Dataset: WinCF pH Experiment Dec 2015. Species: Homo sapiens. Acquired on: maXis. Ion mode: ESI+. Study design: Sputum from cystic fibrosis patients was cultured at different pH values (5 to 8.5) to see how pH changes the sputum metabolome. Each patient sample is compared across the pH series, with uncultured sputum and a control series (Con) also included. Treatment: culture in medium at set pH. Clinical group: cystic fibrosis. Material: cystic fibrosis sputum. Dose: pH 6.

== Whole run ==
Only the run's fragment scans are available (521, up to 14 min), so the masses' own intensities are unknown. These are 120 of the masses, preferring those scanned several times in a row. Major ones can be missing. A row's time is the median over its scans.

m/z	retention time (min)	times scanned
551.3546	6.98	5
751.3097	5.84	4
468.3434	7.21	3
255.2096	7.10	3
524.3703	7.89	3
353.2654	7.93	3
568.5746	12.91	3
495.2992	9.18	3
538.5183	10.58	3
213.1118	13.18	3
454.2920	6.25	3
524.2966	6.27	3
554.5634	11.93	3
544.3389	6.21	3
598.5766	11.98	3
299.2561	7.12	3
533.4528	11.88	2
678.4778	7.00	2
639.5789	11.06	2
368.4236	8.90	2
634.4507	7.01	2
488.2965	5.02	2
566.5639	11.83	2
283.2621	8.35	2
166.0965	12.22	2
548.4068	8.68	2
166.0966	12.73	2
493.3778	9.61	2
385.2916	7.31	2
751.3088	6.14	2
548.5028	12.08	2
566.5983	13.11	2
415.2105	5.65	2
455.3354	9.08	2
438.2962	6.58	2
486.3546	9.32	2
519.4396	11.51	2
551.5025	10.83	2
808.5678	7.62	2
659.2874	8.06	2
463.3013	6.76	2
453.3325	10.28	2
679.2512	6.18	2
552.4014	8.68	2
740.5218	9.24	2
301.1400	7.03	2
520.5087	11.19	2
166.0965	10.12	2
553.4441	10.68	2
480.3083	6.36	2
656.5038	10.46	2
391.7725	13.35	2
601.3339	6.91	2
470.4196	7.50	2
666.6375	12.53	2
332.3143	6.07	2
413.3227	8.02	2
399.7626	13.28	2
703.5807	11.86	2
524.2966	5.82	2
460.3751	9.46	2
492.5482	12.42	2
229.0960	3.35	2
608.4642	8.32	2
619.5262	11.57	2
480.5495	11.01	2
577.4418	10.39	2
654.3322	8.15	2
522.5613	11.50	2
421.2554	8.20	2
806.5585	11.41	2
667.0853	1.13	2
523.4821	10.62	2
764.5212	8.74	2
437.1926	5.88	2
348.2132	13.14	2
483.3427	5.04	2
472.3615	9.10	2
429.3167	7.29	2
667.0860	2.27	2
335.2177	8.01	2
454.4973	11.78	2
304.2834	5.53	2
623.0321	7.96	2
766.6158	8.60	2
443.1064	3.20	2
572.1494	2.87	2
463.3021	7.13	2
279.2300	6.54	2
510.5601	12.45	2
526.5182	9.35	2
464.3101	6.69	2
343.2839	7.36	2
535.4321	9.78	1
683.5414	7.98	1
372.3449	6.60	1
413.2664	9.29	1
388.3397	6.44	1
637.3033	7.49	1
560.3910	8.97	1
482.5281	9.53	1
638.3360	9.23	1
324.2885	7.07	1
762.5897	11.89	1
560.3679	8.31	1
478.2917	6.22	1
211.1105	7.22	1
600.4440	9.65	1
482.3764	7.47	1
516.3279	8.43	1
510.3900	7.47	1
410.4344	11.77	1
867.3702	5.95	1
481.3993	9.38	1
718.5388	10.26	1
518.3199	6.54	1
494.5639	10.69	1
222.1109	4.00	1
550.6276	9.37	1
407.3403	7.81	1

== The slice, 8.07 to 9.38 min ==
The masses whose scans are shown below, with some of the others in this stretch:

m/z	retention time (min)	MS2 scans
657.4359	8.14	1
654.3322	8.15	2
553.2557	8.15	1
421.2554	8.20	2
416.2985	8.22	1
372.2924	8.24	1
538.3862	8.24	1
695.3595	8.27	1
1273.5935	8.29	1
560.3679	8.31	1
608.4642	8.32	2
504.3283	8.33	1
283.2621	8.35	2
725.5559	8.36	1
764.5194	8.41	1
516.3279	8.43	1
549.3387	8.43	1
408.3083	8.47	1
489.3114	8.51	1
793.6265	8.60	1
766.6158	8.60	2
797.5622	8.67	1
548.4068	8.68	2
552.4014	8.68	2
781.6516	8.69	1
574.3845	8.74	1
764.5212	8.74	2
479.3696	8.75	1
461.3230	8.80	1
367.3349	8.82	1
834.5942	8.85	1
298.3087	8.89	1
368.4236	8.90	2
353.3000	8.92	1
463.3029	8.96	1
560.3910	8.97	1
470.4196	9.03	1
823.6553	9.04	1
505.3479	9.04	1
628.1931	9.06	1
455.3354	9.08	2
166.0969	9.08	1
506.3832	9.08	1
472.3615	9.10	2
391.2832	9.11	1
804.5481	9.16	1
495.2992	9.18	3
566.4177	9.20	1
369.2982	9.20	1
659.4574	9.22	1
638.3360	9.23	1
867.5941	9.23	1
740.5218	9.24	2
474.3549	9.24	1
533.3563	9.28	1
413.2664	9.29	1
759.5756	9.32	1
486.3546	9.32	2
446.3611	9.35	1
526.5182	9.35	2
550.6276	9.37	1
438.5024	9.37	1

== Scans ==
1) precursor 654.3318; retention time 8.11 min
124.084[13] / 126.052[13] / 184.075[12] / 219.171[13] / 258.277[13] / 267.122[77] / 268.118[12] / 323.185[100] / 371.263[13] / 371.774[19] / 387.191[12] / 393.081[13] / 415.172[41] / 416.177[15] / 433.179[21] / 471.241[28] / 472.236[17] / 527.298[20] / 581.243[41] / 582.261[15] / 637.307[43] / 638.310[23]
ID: Losses from the precursor: NH3 to 637.307. Formula: undetermined. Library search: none.

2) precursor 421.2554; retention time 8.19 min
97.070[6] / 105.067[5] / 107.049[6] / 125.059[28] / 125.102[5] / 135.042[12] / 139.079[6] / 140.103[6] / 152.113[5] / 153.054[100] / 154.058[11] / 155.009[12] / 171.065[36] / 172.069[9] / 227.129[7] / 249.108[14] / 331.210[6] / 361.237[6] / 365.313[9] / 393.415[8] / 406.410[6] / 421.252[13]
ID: Tentative composition C24H37O6+.
Annotated peaks: m/z 107.049 C7H7O+ | m/z 125.059 C7H9O2+ | m/z 135.042 C8H7O2+ | m/z 153.054 C8H9O3+ | m/z 171.065 C8H11O4+ | m/z 331.210 C17H31O6+ (C7H6 lost) | m/z 361.237 C22H33O4+ (C2H4O2 lost)

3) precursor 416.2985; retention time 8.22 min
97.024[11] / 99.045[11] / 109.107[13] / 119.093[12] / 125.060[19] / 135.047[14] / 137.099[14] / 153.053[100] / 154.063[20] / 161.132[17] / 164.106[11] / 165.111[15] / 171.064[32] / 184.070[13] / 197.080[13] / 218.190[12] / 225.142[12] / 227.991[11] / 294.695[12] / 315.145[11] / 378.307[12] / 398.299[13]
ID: Tentative composition C22H42NO6+.

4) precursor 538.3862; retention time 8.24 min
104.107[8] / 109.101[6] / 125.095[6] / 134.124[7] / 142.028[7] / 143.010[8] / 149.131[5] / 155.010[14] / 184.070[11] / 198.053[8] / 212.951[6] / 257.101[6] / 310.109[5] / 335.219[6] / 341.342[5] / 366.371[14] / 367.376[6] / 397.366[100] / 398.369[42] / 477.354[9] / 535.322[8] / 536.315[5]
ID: Tentative composition C27H57NO7P+. Likely class: Glycerophospholipids.
Annotated peaks: m/z 104.107 C5H14NO+ | m/z 109.101 C8H13+ | m/z 125.095 C8H13O+ | m/z 143.010 C2H8O5P+ | m/z 149.131 C11H17+ | m/z 155.010 C3H8O5P+ | m/z 341.342 C22H45O2+ (C5H12NO5P lost) | m/z 366.371 C24H48NO+ (C3H9O6P lost) | m/z 397.366 C25H49O3+ (C2H8NO4P lost)

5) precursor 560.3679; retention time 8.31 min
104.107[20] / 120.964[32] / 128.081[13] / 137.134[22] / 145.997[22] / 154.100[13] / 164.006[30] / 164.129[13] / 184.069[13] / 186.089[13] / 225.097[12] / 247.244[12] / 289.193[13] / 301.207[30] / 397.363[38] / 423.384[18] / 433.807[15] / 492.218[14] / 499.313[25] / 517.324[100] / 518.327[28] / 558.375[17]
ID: Tentatively the lipid LPE 22:0 (C27H56NO7P, [M+Na]+).

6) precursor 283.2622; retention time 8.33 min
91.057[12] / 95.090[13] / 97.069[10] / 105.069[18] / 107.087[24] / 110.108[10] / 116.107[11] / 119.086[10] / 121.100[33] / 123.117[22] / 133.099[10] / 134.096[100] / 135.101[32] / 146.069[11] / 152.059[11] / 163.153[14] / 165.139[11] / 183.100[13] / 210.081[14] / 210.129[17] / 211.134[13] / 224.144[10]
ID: Tentative composition C18H35O2+. Some main peaks are unassigned, so the spectrum may be mixed.

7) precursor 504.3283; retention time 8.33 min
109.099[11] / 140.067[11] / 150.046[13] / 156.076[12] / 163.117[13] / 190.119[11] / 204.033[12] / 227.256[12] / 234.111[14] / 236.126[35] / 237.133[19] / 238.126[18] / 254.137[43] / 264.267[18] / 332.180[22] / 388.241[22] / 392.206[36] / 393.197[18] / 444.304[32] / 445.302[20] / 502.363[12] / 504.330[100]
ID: Fragments with one fitting formula: 156.076 C6H10N3O2+. Formula: undetermined. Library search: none.

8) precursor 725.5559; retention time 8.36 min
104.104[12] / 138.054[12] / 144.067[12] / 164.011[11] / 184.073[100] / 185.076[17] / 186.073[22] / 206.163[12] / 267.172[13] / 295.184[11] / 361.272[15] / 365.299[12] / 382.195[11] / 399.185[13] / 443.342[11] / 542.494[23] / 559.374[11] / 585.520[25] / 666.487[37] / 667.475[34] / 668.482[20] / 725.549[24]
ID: Tentative composition C41H78N2O6P+.
Annotated peaks: m/z 138.054 C7H8NO2+ | m/z 144.067 C9H8N2+• | m/z 164.011 C4H7NO4P+ | m/z 184.073 C5H15NO4P+ | m/z 361.272 C23H37O3+ | m/z 542.494 C36H64NO2+ (C5H14NO4P lost) | m/z 666.487 C38H69NO6P+ (C3H9N lost) | m/z 667.475 C37H68N2O6P+ (C4H10 lost) | m/z 668.482 C37H69N2O6P+• | m/z 725.549 C41H78N2O6P+ precursor

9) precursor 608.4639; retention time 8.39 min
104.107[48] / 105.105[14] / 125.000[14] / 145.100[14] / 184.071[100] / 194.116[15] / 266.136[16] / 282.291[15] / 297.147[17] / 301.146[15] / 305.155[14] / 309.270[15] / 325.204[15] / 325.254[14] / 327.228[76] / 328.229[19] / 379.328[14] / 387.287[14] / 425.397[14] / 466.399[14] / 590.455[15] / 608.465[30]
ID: Level 3: LPC 24:0 | C32H66NO7P | [M+H]+.
Annotated peaks: m/z 104.107 C5H14NO+ | m/z 125.000 C2H6O4P+ | m/z 145.100 C11H13+ | m/z 194.116 C11H16NO2+ | m/z 266.136 C14H20NO4+ | m/z 425.397 C27H53O3+ (C5H14NO4P lost) | m/z 466.399 C25H57NO4P+ (C7H10O3 lost) | m/z 590.455 C32H65NO6P+ (H2O lost) | m/z 608.465 C32H67NO7P+ precursor

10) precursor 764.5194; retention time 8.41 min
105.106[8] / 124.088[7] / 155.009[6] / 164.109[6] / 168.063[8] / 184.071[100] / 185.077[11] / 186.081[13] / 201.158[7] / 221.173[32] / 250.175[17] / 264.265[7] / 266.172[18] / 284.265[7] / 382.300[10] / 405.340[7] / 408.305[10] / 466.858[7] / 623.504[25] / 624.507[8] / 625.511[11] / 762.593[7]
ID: Tentative composition C43H75NO8P+.
Annotated peaks: m/z 155.009 C3H8O5P+ | m/z 184.071 C5H15NO4P+ | m/z 221.173 C11H25O4+ | m/z 623.504 C41H67O4+ (C2H8NO4P lost)

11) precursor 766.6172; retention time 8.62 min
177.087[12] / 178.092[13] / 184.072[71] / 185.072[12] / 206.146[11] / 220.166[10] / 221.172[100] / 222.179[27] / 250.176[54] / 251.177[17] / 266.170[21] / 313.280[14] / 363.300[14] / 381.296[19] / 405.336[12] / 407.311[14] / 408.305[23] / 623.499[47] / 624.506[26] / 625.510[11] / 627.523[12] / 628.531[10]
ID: Formula: undetermined. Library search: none.

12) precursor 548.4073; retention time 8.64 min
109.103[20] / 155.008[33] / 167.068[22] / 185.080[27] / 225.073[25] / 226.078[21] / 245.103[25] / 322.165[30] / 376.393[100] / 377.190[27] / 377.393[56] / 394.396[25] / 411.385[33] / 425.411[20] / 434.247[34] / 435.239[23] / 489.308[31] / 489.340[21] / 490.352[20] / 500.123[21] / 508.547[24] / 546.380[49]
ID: Tentative composition C29H59NO6P+. This scan alone may not settle the call.

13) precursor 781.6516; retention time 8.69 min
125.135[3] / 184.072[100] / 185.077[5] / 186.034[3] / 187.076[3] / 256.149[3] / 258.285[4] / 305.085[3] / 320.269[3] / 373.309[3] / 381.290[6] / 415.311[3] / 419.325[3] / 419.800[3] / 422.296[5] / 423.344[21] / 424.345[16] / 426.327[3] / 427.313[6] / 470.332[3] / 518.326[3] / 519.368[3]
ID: Probably SM 41:2;O2, C46H91N2O6P, as [M+H-H2O]+.
Annotated peaks: m/z 184.072 C5H15NO4P+

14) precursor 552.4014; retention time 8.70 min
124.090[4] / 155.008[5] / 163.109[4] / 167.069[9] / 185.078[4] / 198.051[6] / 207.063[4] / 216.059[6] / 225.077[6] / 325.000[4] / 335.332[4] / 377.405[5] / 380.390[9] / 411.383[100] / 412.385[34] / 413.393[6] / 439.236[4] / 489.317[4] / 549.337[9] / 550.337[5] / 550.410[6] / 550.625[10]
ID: lysophosphatidylethanolamine; LPE 23:0; C28H58NO7P; [M+H]+.
Annotated peaks: m/z 167.069 C9H11O3+ | m/z 198.051 C5H13NO5P+ | m/z 335.332 C23H43O+ | m/z 411.383 C26H51O3+ (C2H8NO4P lost)

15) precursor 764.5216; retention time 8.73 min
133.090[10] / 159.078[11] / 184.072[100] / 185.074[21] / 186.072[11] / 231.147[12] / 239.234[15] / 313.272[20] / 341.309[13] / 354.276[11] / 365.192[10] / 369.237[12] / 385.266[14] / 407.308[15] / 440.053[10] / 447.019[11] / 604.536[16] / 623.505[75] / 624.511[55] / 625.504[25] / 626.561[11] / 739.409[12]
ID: Tentative composition C43H75NO8P+.
Annotated peaks: m/z 184.072 C5H15NO4P+ | m/z 313.272 C19H37O3+ | m/z 341.309 C24H39N+• | m/z 369.237 C17H38O6P+ | m/z 623.505 C41H67O4+ (C2H8NO4P lost) | m/z 624.511 C37H71NO4P+ (C6H4O4 lost) | m/z 626.561 C42H74O3+•

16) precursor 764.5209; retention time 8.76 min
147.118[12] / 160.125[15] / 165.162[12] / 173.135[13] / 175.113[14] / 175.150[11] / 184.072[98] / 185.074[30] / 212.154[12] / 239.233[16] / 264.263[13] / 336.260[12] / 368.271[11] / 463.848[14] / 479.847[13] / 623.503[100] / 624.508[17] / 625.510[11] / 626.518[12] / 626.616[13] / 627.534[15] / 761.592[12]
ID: Composition C43H75NO8P+; not identified further.
Annotated peaks: m/z 165.162 C12H21+ | m/z 184.072 C5H15NO4P+ | m/z 623.503 C41H67O4+ (C2H8NO4P lost) | m/z 627.534 C41H71O4+ (C2H4NO4P lost)

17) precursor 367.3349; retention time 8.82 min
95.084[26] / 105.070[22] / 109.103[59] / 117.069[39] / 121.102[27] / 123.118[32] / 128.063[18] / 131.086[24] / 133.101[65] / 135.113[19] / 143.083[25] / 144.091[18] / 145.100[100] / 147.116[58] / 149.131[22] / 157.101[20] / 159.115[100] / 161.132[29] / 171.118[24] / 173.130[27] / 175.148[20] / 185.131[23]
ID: Tentative composition C27H43+.
Annotated peaks: m/z 95.084 C7H11+ | m/z 105.070 C8H9+ | m/z 117.069 C9H9+ | m/z 121.102 C9H13+ | m/z 131.086 C10H11+ | m/z 133.101 C10H13+ | m/z 145.100 C11H13+ | m/z 147.116 C11H15+ | m/z 149.131 C11H17+ | m/z 157.101 C12H13+ | m/z 159.115 C12H15+ | m/z 161.132 C12H17+ | m/z 175.148 C13H19+ (C14H24 lost) | m/z 185.131 C14H17+ (C13H26 lost)

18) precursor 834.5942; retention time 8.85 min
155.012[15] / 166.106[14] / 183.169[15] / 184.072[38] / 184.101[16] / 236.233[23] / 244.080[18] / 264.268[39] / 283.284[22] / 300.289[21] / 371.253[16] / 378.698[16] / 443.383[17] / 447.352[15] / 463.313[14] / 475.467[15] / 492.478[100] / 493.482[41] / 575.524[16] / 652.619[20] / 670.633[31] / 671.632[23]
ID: Likely formula C48H84NO8P ([M+H]+, ion C48H85NO8P+). Likely class: Glycerophospholipids. This scan alone may not settle the call.
Annotated peaks: m/z 166.106 C6H16NO4+ | m/z 184.072 C5H15NO4P+ | m/z 264.268 C18H34N+ | m/z 300.289 C18H38NO2+ | m/z 371.253 C17H40O6P+ | m/z 492.478 C32H62NO2+ | m/z 671.632 C45H83O3+ (C3H2NO5P lost)

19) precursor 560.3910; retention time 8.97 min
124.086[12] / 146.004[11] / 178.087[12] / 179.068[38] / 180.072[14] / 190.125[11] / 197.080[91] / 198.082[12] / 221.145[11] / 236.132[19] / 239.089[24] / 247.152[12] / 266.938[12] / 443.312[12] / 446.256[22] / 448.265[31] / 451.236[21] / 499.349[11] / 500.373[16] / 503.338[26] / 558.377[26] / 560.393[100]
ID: Losses from the precursor: C2H4O2 to 500.373. Fragments with one fitting formula: 124.086 C6H10N3+. Formula: undetermined. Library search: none.

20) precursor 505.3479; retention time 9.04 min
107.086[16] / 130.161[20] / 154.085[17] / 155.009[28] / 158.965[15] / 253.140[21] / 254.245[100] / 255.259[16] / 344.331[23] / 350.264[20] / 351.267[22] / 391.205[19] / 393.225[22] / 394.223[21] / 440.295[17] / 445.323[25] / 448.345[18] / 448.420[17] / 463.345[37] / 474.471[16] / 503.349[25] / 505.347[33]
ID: Fragments with one fitting formula: 107.086 C8H11+. Formula: undetermined. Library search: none.

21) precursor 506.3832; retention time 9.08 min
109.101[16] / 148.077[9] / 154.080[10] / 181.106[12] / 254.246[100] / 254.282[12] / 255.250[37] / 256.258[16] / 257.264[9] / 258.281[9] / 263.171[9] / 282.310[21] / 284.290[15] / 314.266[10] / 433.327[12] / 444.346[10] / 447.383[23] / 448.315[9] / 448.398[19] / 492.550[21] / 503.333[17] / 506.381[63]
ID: Fragments with one fitting formula: 109.101 C8H13+. Formula: undetermined. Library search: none.

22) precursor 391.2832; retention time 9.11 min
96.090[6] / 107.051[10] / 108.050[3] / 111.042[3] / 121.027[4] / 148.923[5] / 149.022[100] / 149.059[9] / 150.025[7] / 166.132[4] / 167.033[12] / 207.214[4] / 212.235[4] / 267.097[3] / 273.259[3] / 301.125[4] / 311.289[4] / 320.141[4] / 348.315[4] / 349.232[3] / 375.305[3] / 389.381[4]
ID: Likely formula C24H38O4 ([M+H]+, ion C24H39O4+).
Annotated peaks: m/z 149.022 C8H5O3+ | m/z 149.059 C9H9O2+ | m/z 167.033 C8H7O4+

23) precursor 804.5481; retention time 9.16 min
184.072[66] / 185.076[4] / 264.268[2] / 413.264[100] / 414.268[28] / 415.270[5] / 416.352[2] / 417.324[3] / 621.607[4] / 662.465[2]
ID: Level 3: PC 38:7 | C46H78NO8P | [M+H]+.
Annotated peaks: m/z 184.072 C5H15NO4P+

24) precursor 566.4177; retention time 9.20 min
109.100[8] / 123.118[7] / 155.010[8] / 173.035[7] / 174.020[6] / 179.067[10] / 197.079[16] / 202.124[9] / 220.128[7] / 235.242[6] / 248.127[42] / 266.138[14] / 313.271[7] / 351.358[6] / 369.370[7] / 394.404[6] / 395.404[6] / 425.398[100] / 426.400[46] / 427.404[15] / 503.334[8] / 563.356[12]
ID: [M+H]+ of LPE 24:0, C29H60NO7P (rule-based lipid annotation).
Annotated peaks: m/z 109.100 C8H13+ | m/z 155.010 C3H8O5P+ | m/z 173.035 C7H10O3P+ | m/z 197.079 C10H13O4+ | m/z 235.242 C17H31+ | m/z 248.127 C14H18NO3+ | m/z 266.138 C14H20NO4+ | m/z 313.271 C19H37O3+ | m/z 369.370 C24H49O2+ (C5H12NO5P lost) | m/z 394.404 C26H52NO+ (C3H9O6P lost) | m/z 425.398 C27H53O3+ (C2H8NO4P lost)

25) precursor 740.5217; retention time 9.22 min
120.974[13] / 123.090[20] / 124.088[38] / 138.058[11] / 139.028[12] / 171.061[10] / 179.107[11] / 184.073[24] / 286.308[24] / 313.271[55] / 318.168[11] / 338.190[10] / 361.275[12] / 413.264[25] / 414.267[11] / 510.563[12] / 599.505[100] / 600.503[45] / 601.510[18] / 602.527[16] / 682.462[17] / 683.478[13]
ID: Composition C41H75NO8P+; not identified further.
Annotated peaks: m/z 184.073 C5H15NO4P+ | m/z 286.308 C18H40NO+ | m/z 313.271 C19H37O3+ | m/z 338.190 C25H24N+ | m/z 361.275 C26H35N+• | m/z 413.264 C19H42O7P+ | m/z 599.505 C39H67O4+ (C2H8NO4P lost)

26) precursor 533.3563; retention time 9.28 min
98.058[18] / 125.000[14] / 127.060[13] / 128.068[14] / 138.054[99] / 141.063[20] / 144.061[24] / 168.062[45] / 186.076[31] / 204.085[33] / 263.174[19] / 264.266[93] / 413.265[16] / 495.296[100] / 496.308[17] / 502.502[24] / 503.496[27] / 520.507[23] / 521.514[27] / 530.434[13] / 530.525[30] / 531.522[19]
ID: Tentative composition C30H49N2O6+. This scan alone may not settle the call.

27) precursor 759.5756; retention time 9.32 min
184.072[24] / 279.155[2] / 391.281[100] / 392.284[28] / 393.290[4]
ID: Tentative composition C44H80NaO8+.

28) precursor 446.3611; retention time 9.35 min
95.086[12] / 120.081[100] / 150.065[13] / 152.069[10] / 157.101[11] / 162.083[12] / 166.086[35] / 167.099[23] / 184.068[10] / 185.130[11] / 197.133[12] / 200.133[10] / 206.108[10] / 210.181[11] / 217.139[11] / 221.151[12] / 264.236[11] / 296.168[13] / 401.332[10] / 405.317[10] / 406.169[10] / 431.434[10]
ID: Likely formula C28H47NO3 ([M+H]+, ion C28H48NO3+).

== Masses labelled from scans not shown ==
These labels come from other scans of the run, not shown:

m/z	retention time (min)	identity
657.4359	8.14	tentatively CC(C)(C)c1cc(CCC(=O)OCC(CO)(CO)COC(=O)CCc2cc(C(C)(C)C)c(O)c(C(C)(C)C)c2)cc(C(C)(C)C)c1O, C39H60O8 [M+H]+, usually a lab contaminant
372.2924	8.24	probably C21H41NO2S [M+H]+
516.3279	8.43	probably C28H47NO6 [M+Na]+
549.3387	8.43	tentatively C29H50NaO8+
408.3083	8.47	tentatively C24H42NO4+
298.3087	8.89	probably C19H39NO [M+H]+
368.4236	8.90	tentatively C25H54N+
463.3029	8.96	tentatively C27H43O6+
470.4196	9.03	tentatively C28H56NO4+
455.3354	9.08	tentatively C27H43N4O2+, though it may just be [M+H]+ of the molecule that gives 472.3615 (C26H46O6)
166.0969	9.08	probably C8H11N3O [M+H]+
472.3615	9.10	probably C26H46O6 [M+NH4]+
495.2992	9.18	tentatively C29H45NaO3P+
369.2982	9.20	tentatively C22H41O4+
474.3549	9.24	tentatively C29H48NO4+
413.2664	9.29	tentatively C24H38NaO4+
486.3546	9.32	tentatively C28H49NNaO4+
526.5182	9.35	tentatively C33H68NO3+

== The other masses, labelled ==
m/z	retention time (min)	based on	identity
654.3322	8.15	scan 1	unassigned
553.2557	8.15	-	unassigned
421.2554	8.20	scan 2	tentatively C24H37O6+
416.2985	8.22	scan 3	tentatively C22H42NO6+
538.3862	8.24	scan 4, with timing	probably [M+H]+ of the molecule that gives 560.3679 (tentatively LPE 22:0)
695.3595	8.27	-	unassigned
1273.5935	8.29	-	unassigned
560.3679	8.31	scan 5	tentatively LPE 22:0, C27H56NO7P [M+Na]+
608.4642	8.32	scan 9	LPC 24:0, C32H66NO7P [M+H]+
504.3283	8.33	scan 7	unassigned
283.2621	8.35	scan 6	tentatively C18H35O2+ (the spectrum may be mixed)
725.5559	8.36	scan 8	tentatively C41H78N2O6P+
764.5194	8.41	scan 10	tentatively C43H75NO8P+
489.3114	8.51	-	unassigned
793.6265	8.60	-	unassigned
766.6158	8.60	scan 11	unassigned
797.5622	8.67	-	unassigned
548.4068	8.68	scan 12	tentatively C29H59NO6P+
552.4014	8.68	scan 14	LPE 23:0, C28H58NO7P [M+H]+
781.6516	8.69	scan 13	likely SM 41:2;O2, C46H91N2O6P [M+H-H2O]+
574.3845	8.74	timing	probably [M+Na]+ of the molecule that gives 552.4014 (LPE 23:0)
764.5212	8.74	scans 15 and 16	tentatively C43H75NO8P+
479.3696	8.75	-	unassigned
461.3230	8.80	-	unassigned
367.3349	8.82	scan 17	tentatively C27H43+
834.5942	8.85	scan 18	probably C48H84NO8P [M+H]+
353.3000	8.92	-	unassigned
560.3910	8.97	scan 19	unassigned
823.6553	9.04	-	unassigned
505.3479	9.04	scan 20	unassigned
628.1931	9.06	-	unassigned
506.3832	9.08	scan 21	unassigned
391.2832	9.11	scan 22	probably C24H38O4 [M+H]+
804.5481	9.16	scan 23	PC 38:7, C46H78NO8P [M+H]+
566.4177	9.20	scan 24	LPE 24:0, C29H60NO7P [M+H]+
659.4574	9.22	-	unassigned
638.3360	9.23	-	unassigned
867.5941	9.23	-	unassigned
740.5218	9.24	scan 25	C41H75NO8P+
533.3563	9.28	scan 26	tentatively C30H49N2O6+
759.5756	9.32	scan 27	tentatively C44H80NaO8+
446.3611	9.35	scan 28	probably C28H47NO3 [M+H]+
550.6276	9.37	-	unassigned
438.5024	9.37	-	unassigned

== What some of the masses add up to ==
- At 8.31 min, 2 masses probably come from one molecule, tentatively LPE 22:0 (C27H56NO7P): 560.3679 [M+Na]+ and 538.3862 [M+H]+.
- At 8.68 min, 2 masses probably come from one molecule, LPE 23:0 (C28H58NO7P): 552.4014 [M+H]+ and 574.3845 [M+Na]+.